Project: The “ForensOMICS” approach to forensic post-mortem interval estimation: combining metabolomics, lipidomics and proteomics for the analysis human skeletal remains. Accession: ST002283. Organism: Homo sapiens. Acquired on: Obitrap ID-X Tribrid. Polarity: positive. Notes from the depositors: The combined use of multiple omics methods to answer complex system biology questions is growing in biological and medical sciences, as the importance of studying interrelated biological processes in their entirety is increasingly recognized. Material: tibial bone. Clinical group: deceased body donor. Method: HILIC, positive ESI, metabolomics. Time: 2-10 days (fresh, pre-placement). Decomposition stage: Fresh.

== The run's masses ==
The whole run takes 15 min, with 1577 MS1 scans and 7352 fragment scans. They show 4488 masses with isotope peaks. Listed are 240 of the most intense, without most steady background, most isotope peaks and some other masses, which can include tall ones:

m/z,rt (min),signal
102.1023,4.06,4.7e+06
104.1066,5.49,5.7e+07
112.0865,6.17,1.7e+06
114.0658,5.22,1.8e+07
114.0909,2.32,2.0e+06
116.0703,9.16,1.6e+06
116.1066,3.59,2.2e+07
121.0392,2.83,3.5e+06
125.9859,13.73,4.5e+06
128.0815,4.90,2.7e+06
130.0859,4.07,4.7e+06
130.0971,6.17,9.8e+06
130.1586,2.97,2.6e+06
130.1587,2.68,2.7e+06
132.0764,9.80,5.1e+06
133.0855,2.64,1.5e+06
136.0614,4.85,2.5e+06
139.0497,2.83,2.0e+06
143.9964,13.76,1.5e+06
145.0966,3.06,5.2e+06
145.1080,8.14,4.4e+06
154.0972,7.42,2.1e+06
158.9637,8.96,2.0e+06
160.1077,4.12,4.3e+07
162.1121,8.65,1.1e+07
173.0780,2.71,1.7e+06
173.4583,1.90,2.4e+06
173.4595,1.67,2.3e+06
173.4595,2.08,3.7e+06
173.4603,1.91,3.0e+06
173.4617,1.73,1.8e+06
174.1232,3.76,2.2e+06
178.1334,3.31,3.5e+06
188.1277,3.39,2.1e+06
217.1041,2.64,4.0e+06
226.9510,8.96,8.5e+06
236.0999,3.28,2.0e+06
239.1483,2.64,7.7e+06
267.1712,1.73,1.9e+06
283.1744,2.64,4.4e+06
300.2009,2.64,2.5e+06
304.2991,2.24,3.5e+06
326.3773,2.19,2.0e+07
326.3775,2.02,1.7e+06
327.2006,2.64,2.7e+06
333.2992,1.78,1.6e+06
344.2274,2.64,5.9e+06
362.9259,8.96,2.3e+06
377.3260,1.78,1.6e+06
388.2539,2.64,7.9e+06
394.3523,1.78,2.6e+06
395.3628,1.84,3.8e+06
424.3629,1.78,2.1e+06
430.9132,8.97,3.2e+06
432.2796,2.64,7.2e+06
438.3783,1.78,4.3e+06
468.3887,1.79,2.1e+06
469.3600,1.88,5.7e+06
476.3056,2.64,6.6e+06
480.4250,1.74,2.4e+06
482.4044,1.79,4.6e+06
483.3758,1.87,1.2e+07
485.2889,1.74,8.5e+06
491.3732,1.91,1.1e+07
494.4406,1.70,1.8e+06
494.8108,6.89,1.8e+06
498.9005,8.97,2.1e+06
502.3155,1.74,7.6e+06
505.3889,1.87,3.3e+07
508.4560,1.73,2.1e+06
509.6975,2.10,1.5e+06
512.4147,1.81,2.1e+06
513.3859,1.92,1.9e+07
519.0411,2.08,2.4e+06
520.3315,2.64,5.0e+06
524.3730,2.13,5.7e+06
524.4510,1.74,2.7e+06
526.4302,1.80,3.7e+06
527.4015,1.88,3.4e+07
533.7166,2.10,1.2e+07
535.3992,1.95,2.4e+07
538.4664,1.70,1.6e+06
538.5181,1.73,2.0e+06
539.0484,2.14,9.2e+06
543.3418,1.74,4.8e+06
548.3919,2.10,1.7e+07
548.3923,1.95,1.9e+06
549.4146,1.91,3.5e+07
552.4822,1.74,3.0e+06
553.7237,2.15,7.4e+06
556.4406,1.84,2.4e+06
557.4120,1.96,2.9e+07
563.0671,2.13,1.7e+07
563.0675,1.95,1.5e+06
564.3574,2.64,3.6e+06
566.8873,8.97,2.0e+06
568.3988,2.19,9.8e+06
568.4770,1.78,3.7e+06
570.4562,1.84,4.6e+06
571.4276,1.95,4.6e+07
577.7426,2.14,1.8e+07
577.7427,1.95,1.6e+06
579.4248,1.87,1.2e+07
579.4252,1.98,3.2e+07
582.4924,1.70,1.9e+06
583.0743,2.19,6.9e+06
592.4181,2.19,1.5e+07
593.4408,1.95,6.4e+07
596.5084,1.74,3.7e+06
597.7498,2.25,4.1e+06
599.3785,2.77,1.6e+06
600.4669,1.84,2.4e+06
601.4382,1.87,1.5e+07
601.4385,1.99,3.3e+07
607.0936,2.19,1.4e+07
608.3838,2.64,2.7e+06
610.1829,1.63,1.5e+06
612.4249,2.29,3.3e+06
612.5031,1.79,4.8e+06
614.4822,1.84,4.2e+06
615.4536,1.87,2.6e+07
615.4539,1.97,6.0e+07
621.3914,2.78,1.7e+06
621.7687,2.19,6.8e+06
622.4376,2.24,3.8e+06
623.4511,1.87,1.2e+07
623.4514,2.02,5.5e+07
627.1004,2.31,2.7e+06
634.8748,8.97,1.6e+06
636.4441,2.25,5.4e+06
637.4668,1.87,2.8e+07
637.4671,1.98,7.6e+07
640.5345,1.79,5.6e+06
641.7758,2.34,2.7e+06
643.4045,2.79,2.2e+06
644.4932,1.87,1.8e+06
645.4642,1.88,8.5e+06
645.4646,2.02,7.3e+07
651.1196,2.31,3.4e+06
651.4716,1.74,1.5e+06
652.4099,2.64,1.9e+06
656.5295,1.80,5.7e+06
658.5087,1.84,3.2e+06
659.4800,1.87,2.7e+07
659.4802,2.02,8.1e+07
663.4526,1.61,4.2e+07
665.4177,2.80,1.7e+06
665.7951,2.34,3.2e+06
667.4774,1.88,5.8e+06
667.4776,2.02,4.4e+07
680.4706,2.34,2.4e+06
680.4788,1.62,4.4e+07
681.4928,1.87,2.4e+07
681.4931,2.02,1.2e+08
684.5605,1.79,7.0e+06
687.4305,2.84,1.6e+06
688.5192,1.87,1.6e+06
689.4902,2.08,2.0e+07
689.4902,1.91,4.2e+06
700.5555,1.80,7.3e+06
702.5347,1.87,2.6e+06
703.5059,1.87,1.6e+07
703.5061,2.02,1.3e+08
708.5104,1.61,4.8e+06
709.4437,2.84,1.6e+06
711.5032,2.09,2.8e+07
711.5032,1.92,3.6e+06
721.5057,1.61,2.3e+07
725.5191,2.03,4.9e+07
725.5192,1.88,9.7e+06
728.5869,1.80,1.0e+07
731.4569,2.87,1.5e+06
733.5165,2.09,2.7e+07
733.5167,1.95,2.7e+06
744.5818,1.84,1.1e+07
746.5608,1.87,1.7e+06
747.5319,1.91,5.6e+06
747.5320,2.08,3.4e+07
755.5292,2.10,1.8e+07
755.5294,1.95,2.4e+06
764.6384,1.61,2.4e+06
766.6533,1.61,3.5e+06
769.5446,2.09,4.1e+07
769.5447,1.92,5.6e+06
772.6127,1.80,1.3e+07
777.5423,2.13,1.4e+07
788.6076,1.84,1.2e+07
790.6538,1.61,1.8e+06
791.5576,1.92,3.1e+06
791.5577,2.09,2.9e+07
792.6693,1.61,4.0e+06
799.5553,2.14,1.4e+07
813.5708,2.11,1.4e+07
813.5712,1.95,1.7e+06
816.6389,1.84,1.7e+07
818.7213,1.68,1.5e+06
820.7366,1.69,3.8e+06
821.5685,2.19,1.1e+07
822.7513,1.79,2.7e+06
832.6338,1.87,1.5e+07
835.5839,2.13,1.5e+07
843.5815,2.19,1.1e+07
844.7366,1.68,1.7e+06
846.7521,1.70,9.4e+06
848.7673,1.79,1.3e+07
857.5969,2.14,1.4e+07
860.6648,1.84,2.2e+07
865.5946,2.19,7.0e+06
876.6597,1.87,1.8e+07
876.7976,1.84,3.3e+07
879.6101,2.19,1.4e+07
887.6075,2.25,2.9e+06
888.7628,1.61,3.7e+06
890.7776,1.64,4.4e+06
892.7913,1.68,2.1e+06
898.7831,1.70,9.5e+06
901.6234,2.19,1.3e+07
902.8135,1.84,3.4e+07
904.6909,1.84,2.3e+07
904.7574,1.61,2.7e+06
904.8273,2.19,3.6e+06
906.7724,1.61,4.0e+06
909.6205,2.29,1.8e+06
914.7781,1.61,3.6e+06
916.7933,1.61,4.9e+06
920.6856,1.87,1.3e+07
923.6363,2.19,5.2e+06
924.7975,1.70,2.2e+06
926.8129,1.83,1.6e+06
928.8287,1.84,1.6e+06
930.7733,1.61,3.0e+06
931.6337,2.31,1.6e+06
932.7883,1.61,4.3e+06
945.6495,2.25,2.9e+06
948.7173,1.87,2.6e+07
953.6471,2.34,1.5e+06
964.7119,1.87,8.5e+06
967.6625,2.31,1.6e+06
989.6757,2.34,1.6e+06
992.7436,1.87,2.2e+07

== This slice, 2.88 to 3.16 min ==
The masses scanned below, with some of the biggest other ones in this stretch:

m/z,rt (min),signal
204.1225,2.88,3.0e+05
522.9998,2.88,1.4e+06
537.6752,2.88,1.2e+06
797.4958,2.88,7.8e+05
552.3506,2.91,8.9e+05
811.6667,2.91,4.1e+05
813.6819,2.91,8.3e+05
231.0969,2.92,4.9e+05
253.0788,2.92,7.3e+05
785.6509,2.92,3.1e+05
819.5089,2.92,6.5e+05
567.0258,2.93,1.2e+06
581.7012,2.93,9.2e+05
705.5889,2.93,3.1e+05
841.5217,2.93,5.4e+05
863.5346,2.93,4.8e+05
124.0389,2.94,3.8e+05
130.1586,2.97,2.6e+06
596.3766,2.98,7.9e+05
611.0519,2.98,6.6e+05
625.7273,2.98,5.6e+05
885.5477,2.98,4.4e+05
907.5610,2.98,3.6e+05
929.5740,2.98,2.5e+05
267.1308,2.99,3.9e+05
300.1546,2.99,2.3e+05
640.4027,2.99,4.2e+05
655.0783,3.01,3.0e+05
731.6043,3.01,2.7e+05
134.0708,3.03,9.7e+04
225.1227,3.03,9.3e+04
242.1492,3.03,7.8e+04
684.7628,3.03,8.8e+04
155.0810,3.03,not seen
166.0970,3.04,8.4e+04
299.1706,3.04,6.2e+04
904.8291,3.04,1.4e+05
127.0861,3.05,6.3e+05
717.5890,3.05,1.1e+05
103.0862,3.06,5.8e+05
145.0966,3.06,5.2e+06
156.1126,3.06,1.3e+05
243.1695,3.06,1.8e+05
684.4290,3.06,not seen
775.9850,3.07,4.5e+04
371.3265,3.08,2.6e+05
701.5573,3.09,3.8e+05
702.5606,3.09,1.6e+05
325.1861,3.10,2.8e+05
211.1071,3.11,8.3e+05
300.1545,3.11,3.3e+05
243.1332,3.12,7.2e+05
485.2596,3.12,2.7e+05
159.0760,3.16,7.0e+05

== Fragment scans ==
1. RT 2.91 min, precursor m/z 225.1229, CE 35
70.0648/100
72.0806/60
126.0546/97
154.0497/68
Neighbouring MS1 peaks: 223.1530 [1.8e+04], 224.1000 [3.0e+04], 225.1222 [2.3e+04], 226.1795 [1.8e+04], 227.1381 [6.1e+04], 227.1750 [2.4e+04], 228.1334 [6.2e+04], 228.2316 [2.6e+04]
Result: C11H17N2O3+; most likely C11H16N2O3 as [M+H]+. No structure assigned.
Assigned peaks:
m/z 154.0497 C7H8NO3+
m/z 126.0546 C6H8NO2+
m/z 72.0806 C4H10N+
m/z 70.0648 C4H8N+

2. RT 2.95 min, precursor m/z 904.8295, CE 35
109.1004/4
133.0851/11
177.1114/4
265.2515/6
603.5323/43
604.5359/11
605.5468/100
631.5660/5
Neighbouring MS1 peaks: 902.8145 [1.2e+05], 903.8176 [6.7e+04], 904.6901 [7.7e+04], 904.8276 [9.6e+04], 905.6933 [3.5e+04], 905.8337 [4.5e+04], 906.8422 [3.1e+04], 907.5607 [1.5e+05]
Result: triacylglycerol; TG 54:2; C57H106O6; [M+NH4]+. Only the total of carbons and double bonds is known.
Assigned peaks:
m/z 631.5660 C41H75O4+
m/z 605.5468 C39H73O4+
m/z 603.5323 C39H71O4+
m/z 265.2515 C18H33O+
m/z 109.1004 C8H13+

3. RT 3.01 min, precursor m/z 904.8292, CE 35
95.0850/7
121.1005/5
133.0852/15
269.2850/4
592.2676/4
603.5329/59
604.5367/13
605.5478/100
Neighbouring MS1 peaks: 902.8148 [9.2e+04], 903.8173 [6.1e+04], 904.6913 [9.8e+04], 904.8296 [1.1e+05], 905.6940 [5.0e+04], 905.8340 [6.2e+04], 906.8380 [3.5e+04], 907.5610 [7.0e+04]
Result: [M+NH4]+ of TG 54:2, C57H106O6 (rule-based lipid annotation).
Assigned peaks:
m/z 605.5478 C39H73O4+
m/z 603.5329 C39H71O4+
m/z 121.1005 C9H13+
m/z 95.0850 C7H11+

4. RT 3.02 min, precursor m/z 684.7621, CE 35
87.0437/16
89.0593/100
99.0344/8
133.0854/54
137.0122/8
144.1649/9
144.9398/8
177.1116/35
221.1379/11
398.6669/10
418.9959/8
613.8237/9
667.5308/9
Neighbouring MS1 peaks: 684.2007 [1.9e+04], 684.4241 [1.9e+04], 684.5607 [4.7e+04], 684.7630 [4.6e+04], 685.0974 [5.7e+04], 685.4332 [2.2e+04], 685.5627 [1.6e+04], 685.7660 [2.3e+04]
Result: No confident match or formula. The spectrum may be mixed.

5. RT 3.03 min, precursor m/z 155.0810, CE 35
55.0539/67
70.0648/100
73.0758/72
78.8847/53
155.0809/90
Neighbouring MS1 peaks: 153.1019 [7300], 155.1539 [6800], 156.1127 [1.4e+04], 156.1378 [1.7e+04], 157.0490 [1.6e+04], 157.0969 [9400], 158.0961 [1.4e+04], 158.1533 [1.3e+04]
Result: C7H11N2O2+; most likely C7H10N2O2 as [M+H]+. No structure assigned.
Assigned peaks:
m/z 155.0809 C7H11N2O2+ (precursor)
m/z 73.0758 C3H9N2+
m/z 70.0648 C4H8N+
m/z 55.0539 C4H7+
Chance of each structure for C7H10N2O2 [M+H]+:
Cyclo-prolylglycine, O=C1NCC(=O)N2CCCC12 27%
other 73%

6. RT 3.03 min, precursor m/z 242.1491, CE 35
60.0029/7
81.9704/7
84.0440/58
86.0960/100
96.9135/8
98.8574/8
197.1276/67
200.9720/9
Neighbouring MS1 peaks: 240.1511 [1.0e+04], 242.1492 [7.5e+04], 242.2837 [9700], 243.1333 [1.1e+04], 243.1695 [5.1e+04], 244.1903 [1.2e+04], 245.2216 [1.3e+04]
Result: Tentatively CC(C)CC1NC(=O)C(CCC(N)=O)NC1=O or a related isomer (C11H19N3O3, [M+H]+). Class: Carboxylic acids and derivatives.
Assigned peaks:
m/z 197.1276 C10H17N2O2+
m/z 86.0960 C5H12N+
m/z 84.0440 C4H6NO+

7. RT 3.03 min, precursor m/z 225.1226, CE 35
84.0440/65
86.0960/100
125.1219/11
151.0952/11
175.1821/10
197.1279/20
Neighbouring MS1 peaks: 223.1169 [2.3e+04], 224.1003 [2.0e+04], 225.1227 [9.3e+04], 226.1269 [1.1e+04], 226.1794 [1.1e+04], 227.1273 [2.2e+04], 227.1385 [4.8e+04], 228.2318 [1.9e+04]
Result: Composition C11H17N2O3+; not identified further.
Assigned peaks:
m/z 197.1279 C10H17N2O2+
m/z 86.0960 C5H12N+
m/z 84.0440 C4H6NO+
Chance of each structure:
Pyroglutamylleucine, CC(C)CC(NC(=O)C1CCC(=O)N1)C(=O)O as [M+H-H2O]+ 14%
CC(C)CC1NC(=O)C(CCC(=O)O)NC1=O as [M+H-H2O]+ 13%
CC(C)CC1NC(=O)C2CC(=O)CN2C1=O as [M+H]+ (in silico) 3%
other 70%

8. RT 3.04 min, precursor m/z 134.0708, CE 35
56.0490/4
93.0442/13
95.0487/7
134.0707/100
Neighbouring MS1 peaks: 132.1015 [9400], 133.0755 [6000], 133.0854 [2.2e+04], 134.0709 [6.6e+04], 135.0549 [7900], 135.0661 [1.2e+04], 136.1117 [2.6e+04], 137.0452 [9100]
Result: Composition C7H8N3+; not identified further.
Assigned peaks:
m/z 134.0707 C7H8N3+ (precursor)
m/z 93.0442 C5H5N2+
m/z 56.0490 C3H6N+

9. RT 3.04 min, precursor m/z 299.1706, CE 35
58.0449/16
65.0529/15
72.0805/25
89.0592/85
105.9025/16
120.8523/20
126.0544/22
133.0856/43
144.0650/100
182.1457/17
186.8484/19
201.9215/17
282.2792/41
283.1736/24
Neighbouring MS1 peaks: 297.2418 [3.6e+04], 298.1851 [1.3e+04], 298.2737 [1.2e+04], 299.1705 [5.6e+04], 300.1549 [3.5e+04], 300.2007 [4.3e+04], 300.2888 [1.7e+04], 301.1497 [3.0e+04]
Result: C13H23N4O4+; most likely C13H22N4O4 as [M+H]+. No structure assigned. Class: Carboxylic acids and derivatives. A better scan would help confirm this.
Assigned peaks:
m/z 144.0650 C6H10NO3+
m/z 133.0856 C6H13O3+
m/z 126.0544 C6H8NO2+
m/z 89.0592 C4H9O2+
m/z 72.0805 C4H10N+

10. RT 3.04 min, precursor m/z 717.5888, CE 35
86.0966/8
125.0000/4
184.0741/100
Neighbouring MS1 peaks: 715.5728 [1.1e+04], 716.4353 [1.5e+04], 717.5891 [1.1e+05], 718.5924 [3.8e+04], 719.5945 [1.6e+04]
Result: A weak lead: SM 35:1;O2, C40H82N2O6P, [M]+.
Assigned peaks:
m/z 125.0000 C2H6O4P+
m/z 86.0966 C5H12N+

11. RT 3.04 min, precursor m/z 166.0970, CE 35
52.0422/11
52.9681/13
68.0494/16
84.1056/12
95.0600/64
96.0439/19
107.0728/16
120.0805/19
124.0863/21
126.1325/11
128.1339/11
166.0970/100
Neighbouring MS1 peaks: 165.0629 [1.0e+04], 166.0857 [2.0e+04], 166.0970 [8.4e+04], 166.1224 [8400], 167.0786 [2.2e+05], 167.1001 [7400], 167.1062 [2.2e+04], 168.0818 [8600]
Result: C8H12N3O+; most likely C8H11N3O as [M+H]+. No structure assigned.
Assigned peaks:
m/z 166.0970 C8H12N3O+ (precursor)
m/z 124.0863 C6H10N3+
m/z 107.0728 C7H9N+•
m/z 96.0439 C5H6NO+
m/z 95.0600 C5H7N2+
m/z 68.0494 C4H6N+
Chance of each structure for C8H11N3O [M+H]+:
3-amino-N-pyridin-4-ylpropanamide, NCCC(=O)Nc1ccncc1 13%
other 87%

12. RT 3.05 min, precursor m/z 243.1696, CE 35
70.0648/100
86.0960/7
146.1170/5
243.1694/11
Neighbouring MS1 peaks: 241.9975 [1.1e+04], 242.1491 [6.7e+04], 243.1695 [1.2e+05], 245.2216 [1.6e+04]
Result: C12H23N2O3+; most likely C12H22N2O3 as [M+H]+. No structure assigned. Class: Carboxylic acids and derivatives.
Assigned peaks:
m/z 243.1694 C12H23N2O3+ (precursor)
m/z 146.1170 C7H16NO2+
m/z 86.0960 C5H12N+
m/z 70.0648 C4H8N+

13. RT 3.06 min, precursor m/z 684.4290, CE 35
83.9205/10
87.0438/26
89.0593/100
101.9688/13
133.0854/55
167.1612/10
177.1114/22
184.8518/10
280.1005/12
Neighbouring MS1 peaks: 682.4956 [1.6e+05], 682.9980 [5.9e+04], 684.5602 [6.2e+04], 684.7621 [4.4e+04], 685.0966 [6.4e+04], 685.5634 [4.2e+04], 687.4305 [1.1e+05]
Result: Ranked ion formulas (unconfirmed): C36H62NO11+, score 0.49.

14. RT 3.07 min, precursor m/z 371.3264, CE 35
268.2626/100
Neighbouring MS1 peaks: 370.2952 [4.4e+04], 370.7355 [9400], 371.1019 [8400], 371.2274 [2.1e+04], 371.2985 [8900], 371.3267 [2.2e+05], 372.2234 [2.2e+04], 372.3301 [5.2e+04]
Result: Composition C21H43N2O3+; not identified further. Class: Carboxylic acids and derivatives.
Assigned peaks:
m/z 268.2626 C17H34NO+

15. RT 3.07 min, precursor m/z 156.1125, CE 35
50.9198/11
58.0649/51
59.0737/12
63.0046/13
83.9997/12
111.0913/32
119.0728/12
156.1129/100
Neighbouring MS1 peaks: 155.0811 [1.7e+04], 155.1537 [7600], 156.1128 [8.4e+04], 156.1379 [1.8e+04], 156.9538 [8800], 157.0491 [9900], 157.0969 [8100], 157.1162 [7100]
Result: Best ion formula, uncertain: C7H14N3O+.
Assigned peaks:
m/z 156.1129 C7H14N3O+ (precursor)
m/z 111.0913 C6H11N2+
m/z 58.0649 C3H8N+

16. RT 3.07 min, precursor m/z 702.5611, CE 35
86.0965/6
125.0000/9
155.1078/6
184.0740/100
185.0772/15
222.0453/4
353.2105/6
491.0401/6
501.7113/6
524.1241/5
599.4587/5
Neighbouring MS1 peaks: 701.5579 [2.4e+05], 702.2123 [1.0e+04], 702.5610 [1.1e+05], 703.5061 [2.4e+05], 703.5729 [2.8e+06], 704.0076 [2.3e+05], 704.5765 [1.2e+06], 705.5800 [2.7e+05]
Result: [M+H]+ of SM 34:2;O2, C39H77N2O6P. What was isolated is the M+1 isotope of that ion.

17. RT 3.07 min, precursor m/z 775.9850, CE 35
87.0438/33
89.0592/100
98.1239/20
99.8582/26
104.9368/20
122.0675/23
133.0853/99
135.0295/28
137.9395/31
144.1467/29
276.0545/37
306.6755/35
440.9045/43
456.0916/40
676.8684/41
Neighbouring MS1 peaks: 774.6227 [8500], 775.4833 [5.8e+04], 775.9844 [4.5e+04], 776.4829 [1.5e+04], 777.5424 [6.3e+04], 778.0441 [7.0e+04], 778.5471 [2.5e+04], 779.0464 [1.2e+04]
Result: Unknown. The spectrum may be mixed.

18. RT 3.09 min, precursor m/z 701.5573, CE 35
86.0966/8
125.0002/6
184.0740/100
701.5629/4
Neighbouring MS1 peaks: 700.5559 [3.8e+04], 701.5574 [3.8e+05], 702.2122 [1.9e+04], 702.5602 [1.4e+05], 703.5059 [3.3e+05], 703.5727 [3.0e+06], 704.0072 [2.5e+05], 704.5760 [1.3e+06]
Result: [M+H]+ of SM 34:2;O2, C39H77N2O6P.
Assigned peaks:
m/z 701.5629 C39H78N2O6P+ (precursor)
m/z 125.0002 C2H6O4P+
m/z 86.0966 C5H12N+

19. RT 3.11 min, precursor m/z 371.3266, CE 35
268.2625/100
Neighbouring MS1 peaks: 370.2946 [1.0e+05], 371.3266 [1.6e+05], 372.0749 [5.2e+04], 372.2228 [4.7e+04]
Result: Best ion formula, uncertain: C21H43N2O3+.
Assigned peaks:
m/z 268.2625 C17H34NO+

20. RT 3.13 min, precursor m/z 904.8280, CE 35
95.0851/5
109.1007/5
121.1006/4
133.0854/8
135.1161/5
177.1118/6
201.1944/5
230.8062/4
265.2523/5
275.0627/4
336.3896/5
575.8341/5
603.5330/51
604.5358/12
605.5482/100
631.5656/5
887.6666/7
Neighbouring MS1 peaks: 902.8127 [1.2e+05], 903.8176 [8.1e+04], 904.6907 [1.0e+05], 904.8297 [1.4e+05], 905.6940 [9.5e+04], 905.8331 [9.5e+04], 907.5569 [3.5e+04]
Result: Lipid: TG 54:2 (C57H106O6, [M+NH4]+). Sum composition; the individual chains are not resolved.
Assigned peaks:
m/z 631.5656 C41H75O4+
m/z 605.5482 C39H73O4+
m/z 603.5330 C39H71O4+
m/z 265.2523 C18H33O+
m/z 135.1161 C10H15+
m/z 121.1006 C9H13+
m/z 109.1007 C8H13+
m/z 95.0851 C7H11+

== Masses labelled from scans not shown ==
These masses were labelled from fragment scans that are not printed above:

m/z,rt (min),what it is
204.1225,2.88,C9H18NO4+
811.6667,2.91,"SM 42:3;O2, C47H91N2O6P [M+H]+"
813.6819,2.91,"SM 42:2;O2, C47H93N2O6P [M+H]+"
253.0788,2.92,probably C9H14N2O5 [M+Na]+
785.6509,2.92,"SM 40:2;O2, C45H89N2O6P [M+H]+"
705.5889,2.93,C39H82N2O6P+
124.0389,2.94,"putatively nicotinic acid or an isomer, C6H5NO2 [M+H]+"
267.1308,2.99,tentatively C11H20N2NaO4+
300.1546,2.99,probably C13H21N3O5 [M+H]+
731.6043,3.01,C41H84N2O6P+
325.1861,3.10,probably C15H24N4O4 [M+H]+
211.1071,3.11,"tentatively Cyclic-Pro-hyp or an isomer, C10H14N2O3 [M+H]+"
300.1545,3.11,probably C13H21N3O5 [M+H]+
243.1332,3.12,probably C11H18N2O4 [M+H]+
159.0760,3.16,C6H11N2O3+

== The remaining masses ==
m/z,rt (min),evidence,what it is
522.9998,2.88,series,"likely an ethoxylated polymer, in a series with steps of C2H4O"
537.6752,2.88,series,"likely an ethoxylated polymer, in a series with steps of C2H4O"
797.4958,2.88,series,"likely an ethoxylated polymer, in a series with steps of C2H4O"
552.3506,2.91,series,"likely an ethoxylated polymer, in a series with steps of C2H4O"
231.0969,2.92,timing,probably [M+H]+ of the molecule that gives 253.0788 (C9H14N2O5)
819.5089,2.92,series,"likely an ethoxylated polymer, in a series with steps of C2H4O"
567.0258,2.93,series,"likely an ethoxylated polymer, in a series with steps of C2H4O"
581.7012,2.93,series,"likely an ethoxylated polymer, in a series with steps of C2H4O"
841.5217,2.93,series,"likely an ethoxylated polymer, in a series with steps of C2H4O"
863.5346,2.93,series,"likely an ethoxylated polymer, in a series with steps of C2H4O"
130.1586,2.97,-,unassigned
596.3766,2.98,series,"likely an ethoxylated polymer, in a series with steps of C2H4O"
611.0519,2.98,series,"likely an ethoxylated polymer, in a series with steps of C2H4O"
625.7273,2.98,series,"likely an ethoxylated polymer, in a series with steps of C2H4O"
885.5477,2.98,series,"likely an ethoxylated polymer, in a series with steps of C2H4O"
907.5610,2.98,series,"likely an ethoxylated polymer, in a series with steps of C2H4O"
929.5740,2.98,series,"likely an ethoxylated polymer, in a series with steps of C2H4O"
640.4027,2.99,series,"likely an ethoxylated polymer, in a series with steps of C2H4O"
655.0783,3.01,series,"likely an ethoxylated polymer, in a series with steps of C2H4O"
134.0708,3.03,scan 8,C7H8N3+
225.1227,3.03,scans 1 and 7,probably C11H16N2O3 [M+H]+
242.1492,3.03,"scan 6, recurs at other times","tentatively CC(C)CC1NC(=O)C(CCC(N)=O)NC1=O or an isomer, C11H19N3O3 [M+H]+ (perhaps background, or a peak's tail)"
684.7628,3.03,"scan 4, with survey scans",probably an isotope peak of 684.4282
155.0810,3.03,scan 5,"probably C7H10N2O2 [M+H]+ (not in the survey scan, so doubtful)"
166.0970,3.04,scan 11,probably C8H11N3O [M+H]+
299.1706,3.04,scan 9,probably C13H22N4O4 [M+H]+
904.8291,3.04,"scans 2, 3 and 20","TG 54:2, C57H106O6 [M+NH4]+"
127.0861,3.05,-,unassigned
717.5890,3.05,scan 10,"tentatively SM 35:1;O2, C40H82N2O6P [M]+"
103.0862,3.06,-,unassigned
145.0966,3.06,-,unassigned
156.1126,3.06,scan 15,tentatively C7H14N3O+
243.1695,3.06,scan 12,probably C12H22N2O3 [M+H]+
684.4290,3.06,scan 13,unassigned
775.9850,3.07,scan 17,unassigned
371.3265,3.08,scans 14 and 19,C21H43N2O3+
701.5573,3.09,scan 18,"SM 34:2;O2, C39H77N2O6P [M+H]+"
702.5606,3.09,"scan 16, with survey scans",probably an isotope peak of 701.5573
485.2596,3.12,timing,probably [2M+H]+ of the molecule that gives 243.1332 (C11H18N2O4)

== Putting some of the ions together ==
- At 2.92 min, 2 masses probably come from one molecule, C9H14N2O5: 253.0788 [M+Na]+ and 231.0969 [M+H]+.
- At 3.12 min, 2 masses probably come from one molecule, C11H18N2O4: 243.1332 [M+H]+ and 485.2596 [2M+H]+.